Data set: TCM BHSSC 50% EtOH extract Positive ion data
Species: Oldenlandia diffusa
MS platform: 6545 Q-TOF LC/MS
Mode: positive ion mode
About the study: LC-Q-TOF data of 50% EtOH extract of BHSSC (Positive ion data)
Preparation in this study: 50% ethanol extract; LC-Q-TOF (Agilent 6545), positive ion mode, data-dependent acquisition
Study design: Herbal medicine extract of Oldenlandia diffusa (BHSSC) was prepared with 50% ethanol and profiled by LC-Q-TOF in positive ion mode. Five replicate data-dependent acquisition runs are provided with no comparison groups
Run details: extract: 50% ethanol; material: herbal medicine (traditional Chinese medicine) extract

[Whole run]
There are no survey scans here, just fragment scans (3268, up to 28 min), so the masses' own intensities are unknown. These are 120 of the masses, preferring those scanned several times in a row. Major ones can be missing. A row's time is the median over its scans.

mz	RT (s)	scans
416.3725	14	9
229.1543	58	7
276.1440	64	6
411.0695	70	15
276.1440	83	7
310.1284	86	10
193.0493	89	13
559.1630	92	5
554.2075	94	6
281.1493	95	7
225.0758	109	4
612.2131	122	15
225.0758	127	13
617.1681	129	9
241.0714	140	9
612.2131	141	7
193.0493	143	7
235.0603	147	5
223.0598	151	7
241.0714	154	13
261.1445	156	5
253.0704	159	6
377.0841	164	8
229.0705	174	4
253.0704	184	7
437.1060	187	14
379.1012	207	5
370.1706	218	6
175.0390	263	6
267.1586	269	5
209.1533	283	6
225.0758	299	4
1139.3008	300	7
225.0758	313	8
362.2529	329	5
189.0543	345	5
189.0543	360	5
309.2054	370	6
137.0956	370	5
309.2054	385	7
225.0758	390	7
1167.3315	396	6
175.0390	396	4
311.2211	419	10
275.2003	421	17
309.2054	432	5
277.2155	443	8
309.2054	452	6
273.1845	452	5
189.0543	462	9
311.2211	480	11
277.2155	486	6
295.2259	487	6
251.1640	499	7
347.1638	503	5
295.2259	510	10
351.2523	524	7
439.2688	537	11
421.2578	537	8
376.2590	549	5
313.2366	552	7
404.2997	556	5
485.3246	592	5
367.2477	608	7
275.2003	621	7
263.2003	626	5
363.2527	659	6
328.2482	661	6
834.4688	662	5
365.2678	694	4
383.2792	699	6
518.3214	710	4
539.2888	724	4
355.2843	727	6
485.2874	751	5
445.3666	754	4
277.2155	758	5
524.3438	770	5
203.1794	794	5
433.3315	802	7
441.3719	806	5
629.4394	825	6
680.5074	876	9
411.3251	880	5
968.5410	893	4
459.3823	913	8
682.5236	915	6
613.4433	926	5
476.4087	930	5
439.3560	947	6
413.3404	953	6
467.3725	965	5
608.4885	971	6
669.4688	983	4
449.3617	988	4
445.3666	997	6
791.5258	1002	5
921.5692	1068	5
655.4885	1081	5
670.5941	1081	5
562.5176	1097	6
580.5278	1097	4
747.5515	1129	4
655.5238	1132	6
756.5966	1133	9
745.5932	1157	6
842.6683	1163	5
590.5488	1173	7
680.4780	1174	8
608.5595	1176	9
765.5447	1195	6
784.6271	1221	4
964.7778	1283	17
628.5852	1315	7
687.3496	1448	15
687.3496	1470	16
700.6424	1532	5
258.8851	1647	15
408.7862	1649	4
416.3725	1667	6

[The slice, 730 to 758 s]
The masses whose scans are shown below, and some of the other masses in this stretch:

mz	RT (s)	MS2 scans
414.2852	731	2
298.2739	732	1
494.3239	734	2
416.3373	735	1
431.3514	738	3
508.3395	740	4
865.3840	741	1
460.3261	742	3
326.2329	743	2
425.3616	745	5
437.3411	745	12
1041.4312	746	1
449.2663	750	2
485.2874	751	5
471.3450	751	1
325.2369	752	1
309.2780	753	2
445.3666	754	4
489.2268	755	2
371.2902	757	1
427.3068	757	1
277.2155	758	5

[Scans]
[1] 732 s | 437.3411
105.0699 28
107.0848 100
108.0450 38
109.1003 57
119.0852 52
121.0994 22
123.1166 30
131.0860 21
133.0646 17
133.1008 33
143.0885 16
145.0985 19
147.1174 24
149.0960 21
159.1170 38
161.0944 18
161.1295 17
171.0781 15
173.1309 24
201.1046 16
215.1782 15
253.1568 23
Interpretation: Best ion formula, uncertain: C30H45O2+. Estimated probability 0.89.
Peak assignments:
105.0699 = C8H9+
107.0848 = C8H11+
109.1003 = C8H13+
119.0852 = C9H11+
123.1166 = C9H15+
133.0646 = C9H9O+
149.0960 = C10H13O+
159.1170 = C12H15+
161.0944 = C11H13O+
173.1309 = C13H17+
215.1782 = C16H23+
253.1568 = C18H21O+

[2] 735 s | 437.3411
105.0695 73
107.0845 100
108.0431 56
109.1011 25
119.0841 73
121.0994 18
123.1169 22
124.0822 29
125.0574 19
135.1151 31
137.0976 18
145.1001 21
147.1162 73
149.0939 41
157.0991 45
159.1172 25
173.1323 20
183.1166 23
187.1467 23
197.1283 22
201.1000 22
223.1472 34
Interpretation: Best ion formula, uncertain: C30H45O2+. Estimated probability 0.57.
Peak assignments:
105.0695 = C8H9+
107.0845 = C8H11+
109.1011 = C8H13+
119.0841 = C9H11+
123.1169 = C9H15+
145.1001 = C11H13+
147.1162 = C11H15+
173.1323 = C13H17+
183.1166 = C14H15+
187.1467 = C14H19+
223.1472 = C17H19+

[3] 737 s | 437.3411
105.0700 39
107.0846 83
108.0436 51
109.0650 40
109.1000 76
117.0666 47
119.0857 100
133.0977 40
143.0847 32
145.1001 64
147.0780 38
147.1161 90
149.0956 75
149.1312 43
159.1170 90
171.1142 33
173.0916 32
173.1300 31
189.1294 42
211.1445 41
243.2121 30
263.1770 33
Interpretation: The ion is C30H45O2+. Estimated probability 0.93.
Peak assignments:
105.0700 = C8H9+
107.0846 = C8H11+
109.0650 = C7H9O+
109.1000 = C8H13+
119.0857 = C9H11+
143.0847 = C11H11+
145.1001 = C11H13+
147.1161 = C11H15+
149.0956 = C10H13O+
149.1312 = C11H17+
159.1170 = C12H15+

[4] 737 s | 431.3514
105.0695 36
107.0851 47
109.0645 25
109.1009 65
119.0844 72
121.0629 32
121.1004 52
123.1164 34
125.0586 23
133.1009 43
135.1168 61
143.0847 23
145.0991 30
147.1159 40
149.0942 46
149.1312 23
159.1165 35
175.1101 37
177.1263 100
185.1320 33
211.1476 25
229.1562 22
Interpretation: Ion C28H47O3+, likely [M+H]+ of C28H46O3; structure open. Estimated probability 0.90. Class: Steroids and steroid derivatives.
Structure candidates for C28H46O3 [M+H]+, most likely first:
1alpha,25-Dihydroxy-2Z-ethylidene-19-norvitamin D3, CC=C1C(O)CC(=CC=C2CCCC3(C)C2CCC3C(C)CCCC(C)(C)O)CC1O 8%
C=C1C(=CC=C2CCCC3(C)C2CCC3C(C)CCCCC(C)(C)O)CC(O)CC1O 6%
not listed 86%
Peak assignments:
105.0695 = C8H9+
107.0851 = C8H11+
109.0645 = C7H9O+
109.1009 = C8H13+
119.0844 = C9H11+
123.1164 = C9H15+
125.0586 = C7H9O2+
135.1168 = C10H15+
143.0847 = C11H11+
147.1159 = C11H15+
149.1312 = C11H17+
159.1165 = C12H15+
175.1101 = C12H15O+
177.1263 = C12H17O+
185.1320 = C14H17+
211.1476 = C16H19+

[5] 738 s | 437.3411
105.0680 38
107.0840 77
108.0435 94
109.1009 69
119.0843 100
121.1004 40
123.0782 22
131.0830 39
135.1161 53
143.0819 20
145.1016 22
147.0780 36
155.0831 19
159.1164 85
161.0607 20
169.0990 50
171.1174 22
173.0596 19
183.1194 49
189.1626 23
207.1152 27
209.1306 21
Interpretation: Best ion formula, uncertain: C30H45O2+.

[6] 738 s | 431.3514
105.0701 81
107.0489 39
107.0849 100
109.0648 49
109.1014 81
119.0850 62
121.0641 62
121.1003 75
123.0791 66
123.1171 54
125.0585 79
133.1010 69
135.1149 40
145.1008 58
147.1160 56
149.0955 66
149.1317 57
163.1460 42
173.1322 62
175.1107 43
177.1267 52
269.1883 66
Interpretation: Best ion formula, uncertain: C28H47O3+. Estimated probability 0.83.
Peak assignments:
105.0701 = C8H9+
107.0489 = C7H7O+
107.0849 = C8H11+
109.0648 = C7H9O+
109.1014 = C8H13+
119.0850 = C9H11+
121.0641 = C8H9O+
123.0791 = C8H11O+
123.1171 = C9H15+
125.0585 = C7H9O2+
145.1008 = C11H13+
147.1160 = C11H15+
149.0955 = C10H13O+
149.1317 = C11H17+
173.1322 = C13H17+
175.1107 = C12H15O+
177.1267 = C12H17O+

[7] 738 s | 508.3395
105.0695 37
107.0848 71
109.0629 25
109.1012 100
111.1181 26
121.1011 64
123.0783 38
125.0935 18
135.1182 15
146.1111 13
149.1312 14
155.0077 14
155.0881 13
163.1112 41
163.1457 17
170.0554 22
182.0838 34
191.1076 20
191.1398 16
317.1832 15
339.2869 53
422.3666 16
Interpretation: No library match. No formula scored well. By mass alone: 170.0554 C6H8N3O3+, 163.1112 C11H15O+, 149.1312 C11H17+, 109.1012 C8H13+, 107.0848 C8H11+, 105.0695 C8H9+.

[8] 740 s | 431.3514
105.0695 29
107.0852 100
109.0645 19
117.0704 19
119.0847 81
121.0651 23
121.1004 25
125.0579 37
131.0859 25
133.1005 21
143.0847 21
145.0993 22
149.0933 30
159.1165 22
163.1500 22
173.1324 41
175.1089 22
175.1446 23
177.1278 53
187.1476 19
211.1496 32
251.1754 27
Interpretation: Best ion formula, uncertain: C28H47O3+. Estimated probability 0.81.
Peak assignments:
105.0695 = C8H9+
107.0852 = C8H11+
109.0645 = C7H9O+
119.0847 = C9H11+
121.0651 = C8H9O+
143.0847 = C11H11+
159.1165 = C12H15+
173.1324 = C13H17+
187.1476 = C14H19+

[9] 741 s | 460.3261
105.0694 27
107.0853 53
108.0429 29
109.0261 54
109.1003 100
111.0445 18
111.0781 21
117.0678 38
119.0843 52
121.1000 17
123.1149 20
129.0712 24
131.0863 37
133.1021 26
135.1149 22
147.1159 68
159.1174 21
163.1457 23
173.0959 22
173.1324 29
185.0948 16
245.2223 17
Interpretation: The ion is C24H46NO7+. Estimated probability 0.93.
Peak assignments:
105.0694 = C8H9+
107.0853 = C8H11+
109.1003 = C8H13+
111.0445 = C6H7O2+
119.0843 = C9H11+
147.1159 = C11H15+
173.0959 = C12H13O+
173.1324 = C13H17+
185.0948 = C13H13O+

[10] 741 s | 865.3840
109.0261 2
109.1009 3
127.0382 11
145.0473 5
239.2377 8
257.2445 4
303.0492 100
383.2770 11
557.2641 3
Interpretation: Best ion formula, uncertain: C43H61O18+. Estimated probability 0.78.
Peak assignments:
127.0382 = C6H7O3+
303.0492 = C15H11O7+
383.2770 = C22H39O5+

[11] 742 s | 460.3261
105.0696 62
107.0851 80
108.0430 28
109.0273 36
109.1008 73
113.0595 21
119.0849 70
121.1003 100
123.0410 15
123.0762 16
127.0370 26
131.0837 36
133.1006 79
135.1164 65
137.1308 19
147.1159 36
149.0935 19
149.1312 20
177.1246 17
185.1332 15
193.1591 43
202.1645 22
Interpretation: Best ion formula, uncertain: C24H46NO7+. Estimated probability 0.84.
Peak assignments:
105.0696 = C8H9+
107.0851 = C8H11+
109.0273 = C6H5O2+
109.1008 = C8H13+
113.0595 = C6H9O2+
119.0849 = C9H11+
135.1164 = C10H15+
137.1308 = C10H17+
147.1159 = C11H15+
149.1312 = C11H17+

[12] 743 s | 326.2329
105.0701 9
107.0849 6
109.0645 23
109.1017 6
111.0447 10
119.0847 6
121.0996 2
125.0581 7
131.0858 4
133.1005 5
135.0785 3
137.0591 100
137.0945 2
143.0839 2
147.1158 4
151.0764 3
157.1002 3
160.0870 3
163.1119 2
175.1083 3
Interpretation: Best ion formula, uncertain: C18H32NO4+. Estimated probability 0.76.
Peak assignments:
105.0701 = C8H9+
107.0849 = C8H11+
109.0645 = C7H9O+
119.0847 = C9H11+
137.0591 = C8H9O2+

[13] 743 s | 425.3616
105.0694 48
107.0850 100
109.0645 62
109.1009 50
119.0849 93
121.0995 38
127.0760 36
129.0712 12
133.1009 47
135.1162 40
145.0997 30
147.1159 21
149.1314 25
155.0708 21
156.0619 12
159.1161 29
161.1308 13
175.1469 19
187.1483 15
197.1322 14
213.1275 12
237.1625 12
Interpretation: Ion C26H49O4+, likely [M+H]+ of C26H48O4; structure open. Estimated probability 0.92.
Peak assignments:
105.0694 = C8H9+
107.0850 = C8H11+
109.0645 = C7H9O+
109.1009 = C8H13+
119.0849 = C9H11+
135.1162 = C10H15+
145.0997 = C11H13+
147.1159 = C11H15+
149.1314 = C11H17+
159.1161 = C12H15+
161.1308 = C12H17+
175.1469 = C13H19+
197.1322 = C15H17+

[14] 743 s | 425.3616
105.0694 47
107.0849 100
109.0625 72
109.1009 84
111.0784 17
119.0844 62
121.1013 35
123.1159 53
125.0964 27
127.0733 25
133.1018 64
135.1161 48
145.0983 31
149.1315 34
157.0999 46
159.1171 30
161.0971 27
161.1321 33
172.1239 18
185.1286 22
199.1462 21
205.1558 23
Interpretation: Ion C26H49O4+, likely [M+H]+ of C26H48O4; structure open. Estimated probability 0.90.
Peak assignments:
105.0694 = C8H9+
107.0849 = C8H11+
109.1009 = C8H13+
119.0844 = C9H11+
123.1159 = C9H15+
125.0964 = C8H13O+
135.1161 = C10H15+
149.1315 = C11H17+
157.0999 = C12H13+
161.1321 = C12H17+
172.1239 = C13H16+•
199.1462 = C15H19+

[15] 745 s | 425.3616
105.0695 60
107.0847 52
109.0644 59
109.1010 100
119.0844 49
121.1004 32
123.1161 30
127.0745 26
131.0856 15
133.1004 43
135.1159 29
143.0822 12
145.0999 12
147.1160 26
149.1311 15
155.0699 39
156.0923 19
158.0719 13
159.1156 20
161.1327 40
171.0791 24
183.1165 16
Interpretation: Ion C26H49O4+, likely [M+H]+ of C26H48O4; structure open. Estimated probability 0.91.
Peak assignments:
105.0695 = C8H9+
107.0847 = C8H11+
109.0644 = C7H9O+
109.1010 = C8H13+
119.0844 = C9H11+
123.1161 = C9H15+
127.0745 = C7H11O2+
131.0856 = C10H11+
135.1159 = C10H15+
145.0999 = C11H13+
147.1160 = C11H15+
149.1311 = C11H17+
155.0699 = C8H11O3+
156.0923 = C12H12+•
159.1156 = C12H15+
183.1165 = C14H15+

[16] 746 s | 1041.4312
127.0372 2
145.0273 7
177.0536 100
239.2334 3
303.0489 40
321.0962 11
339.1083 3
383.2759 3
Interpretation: Best ion formula, uncertain: C53H69O21+. Estimated probability 0.77.
Peak assignments:
145.0273 = C9H5O2+
177.0536 = C10H9O3+
303.0489 = C15H11O7+
321.0962 = C16H17O7+

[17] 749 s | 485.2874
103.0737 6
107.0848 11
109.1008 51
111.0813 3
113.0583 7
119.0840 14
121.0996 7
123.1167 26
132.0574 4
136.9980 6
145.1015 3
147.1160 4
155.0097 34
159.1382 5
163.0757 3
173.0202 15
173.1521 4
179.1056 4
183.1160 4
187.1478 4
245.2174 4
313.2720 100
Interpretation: Best ion formula, uncertain: C22H46O9P+. Estimated probability 0.66. Class: Glycerophospholipids.
Peak assignments:
107.0848 = C8H11+
109.1008 = C8H13+
113.0583 = C6H9O2+
119.0840 = C9H11+
123.1167 = C9H15+
147.1160 = C11H15+
155.0097 = C3H8O5P+
159.1382 = C9H19O2+
173.0202 = C3H10O6P+
173.1521 = C10H21O2+
313.2720 = C19H37O3+

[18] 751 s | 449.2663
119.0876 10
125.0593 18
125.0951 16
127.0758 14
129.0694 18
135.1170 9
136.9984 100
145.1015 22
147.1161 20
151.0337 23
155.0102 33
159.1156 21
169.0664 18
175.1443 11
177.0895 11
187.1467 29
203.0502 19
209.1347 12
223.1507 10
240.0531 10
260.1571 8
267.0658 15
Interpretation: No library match. No formula scored well. By mass alone: 159.1156 C12H15+, 147.1161 C11H15+, 129.0694 C10H9+, 125.0951 C8H13O+, 125.0593 C7H9O2+.

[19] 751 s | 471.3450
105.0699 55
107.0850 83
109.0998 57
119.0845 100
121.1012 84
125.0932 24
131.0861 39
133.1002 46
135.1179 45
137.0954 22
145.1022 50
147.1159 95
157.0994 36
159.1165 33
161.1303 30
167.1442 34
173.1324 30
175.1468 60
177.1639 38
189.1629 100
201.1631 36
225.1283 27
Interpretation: The ion is C30H47O4+. Estimated probability 1.00. Class: Prenol lipids.
Peak assignments:
105.0699 = C8H9+
107.0850 = C8H11+
109.0998 = C8H13+
119.0845 = C9H11+
137.0954 = C9H13O+
147.1159 = C11H15+
157.0994 = C12H13+
159.1165 = C12H15+
173.1324 = C13H17+
175.1468 = C13H19+
189.1629 = C14H21+
201.1631 = C15H21+

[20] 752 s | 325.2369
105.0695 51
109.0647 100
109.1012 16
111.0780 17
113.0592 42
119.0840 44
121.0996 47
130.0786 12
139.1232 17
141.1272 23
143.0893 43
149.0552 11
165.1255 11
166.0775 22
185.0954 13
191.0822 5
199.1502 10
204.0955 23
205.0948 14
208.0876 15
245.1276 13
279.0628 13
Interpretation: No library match. No formula scored well. By mass alone: 141.1272 C9H17O+, 113.0592 C6H9O2+, 109.1012 C8H13+, 109.0647 C7H9O+, 105.0695 C8H9+.

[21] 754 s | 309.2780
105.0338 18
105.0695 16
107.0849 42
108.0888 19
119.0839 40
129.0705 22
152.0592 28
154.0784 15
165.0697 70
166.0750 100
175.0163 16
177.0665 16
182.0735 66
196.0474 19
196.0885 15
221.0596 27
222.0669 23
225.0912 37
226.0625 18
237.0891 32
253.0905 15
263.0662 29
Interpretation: Best ion formula, uncertain: C20H37O2+. Some main peaks are unassigned, so the spectrum may be mixed.

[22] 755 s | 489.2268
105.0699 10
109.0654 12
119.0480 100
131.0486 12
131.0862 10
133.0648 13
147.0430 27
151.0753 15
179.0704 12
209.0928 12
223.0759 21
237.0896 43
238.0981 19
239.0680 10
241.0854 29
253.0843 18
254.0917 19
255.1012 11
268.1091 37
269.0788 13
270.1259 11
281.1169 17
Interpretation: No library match. No formula scored well. By mass alone: 105.0699 C8H9+.

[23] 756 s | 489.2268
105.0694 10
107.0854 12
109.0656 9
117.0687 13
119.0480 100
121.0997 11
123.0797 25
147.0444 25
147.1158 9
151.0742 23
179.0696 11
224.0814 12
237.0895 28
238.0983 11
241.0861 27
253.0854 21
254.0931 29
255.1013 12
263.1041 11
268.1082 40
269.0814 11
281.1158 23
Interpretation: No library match. No formula scored well. By mass alone: 147.1158 C11H15+, 123.0797 C8H11O+, 117.0687 C9H9+, 107.0854 C8H11+, 105.0694 C8H9+.

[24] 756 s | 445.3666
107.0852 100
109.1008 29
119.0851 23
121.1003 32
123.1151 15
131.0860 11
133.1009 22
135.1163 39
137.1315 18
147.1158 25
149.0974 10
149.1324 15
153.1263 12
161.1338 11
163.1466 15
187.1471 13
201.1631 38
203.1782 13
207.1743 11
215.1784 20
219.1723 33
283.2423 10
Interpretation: Ion C29H49O3+, likely [M+H]+ of C29H48O3; structure open. Estimated probability 0.80.
Peak assignments:
107.0852 = C8H11+
109.1008 = C8H13+
119.0851 = C9H11+
135.1163 = C10H15+
137.1315 = C10H17+
147.1158 = C11H15+
149.1324 = C11H17+
153.1263 = C10H17O+
163.1466 = C12H19+
187.1471 = C14H19+
201.1631 = C15H21+
203.1782 = C15H23+
215.1784 = C16H23+
219.1723 = C15H23O+

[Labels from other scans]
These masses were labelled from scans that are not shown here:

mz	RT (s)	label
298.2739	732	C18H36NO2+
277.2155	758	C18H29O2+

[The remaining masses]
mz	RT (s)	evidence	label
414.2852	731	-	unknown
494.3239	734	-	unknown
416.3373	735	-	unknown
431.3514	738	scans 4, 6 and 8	probably C28H46O3 [M+H]+
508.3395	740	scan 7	unknown
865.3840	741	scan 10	tentatively C43H61O18+
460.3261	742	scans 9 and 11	C24H46NO7+
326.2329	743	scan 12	tentatively C18H32NO4+
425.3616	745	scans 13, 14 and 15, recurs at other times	probably C26H48O4 [M+H]+ (perhaps background, or a peak's tail)
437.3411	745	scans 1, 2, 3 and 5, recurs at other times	tentatively C30H45O2+ (perhaps background, or a peak's tail)
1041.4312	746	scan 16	tentatively C53H69O21+
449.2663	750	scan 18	unknown
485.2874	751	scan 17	tentatively C22H46O9P+
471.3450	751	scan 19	C30H47O4+
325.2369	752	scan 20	unknown
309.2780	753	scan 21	tentatively C20H37O2+ (the spectrum may be mixed)
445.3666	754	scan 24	probably C29H48O3 [M+H]+
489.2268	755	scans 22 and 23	unknown
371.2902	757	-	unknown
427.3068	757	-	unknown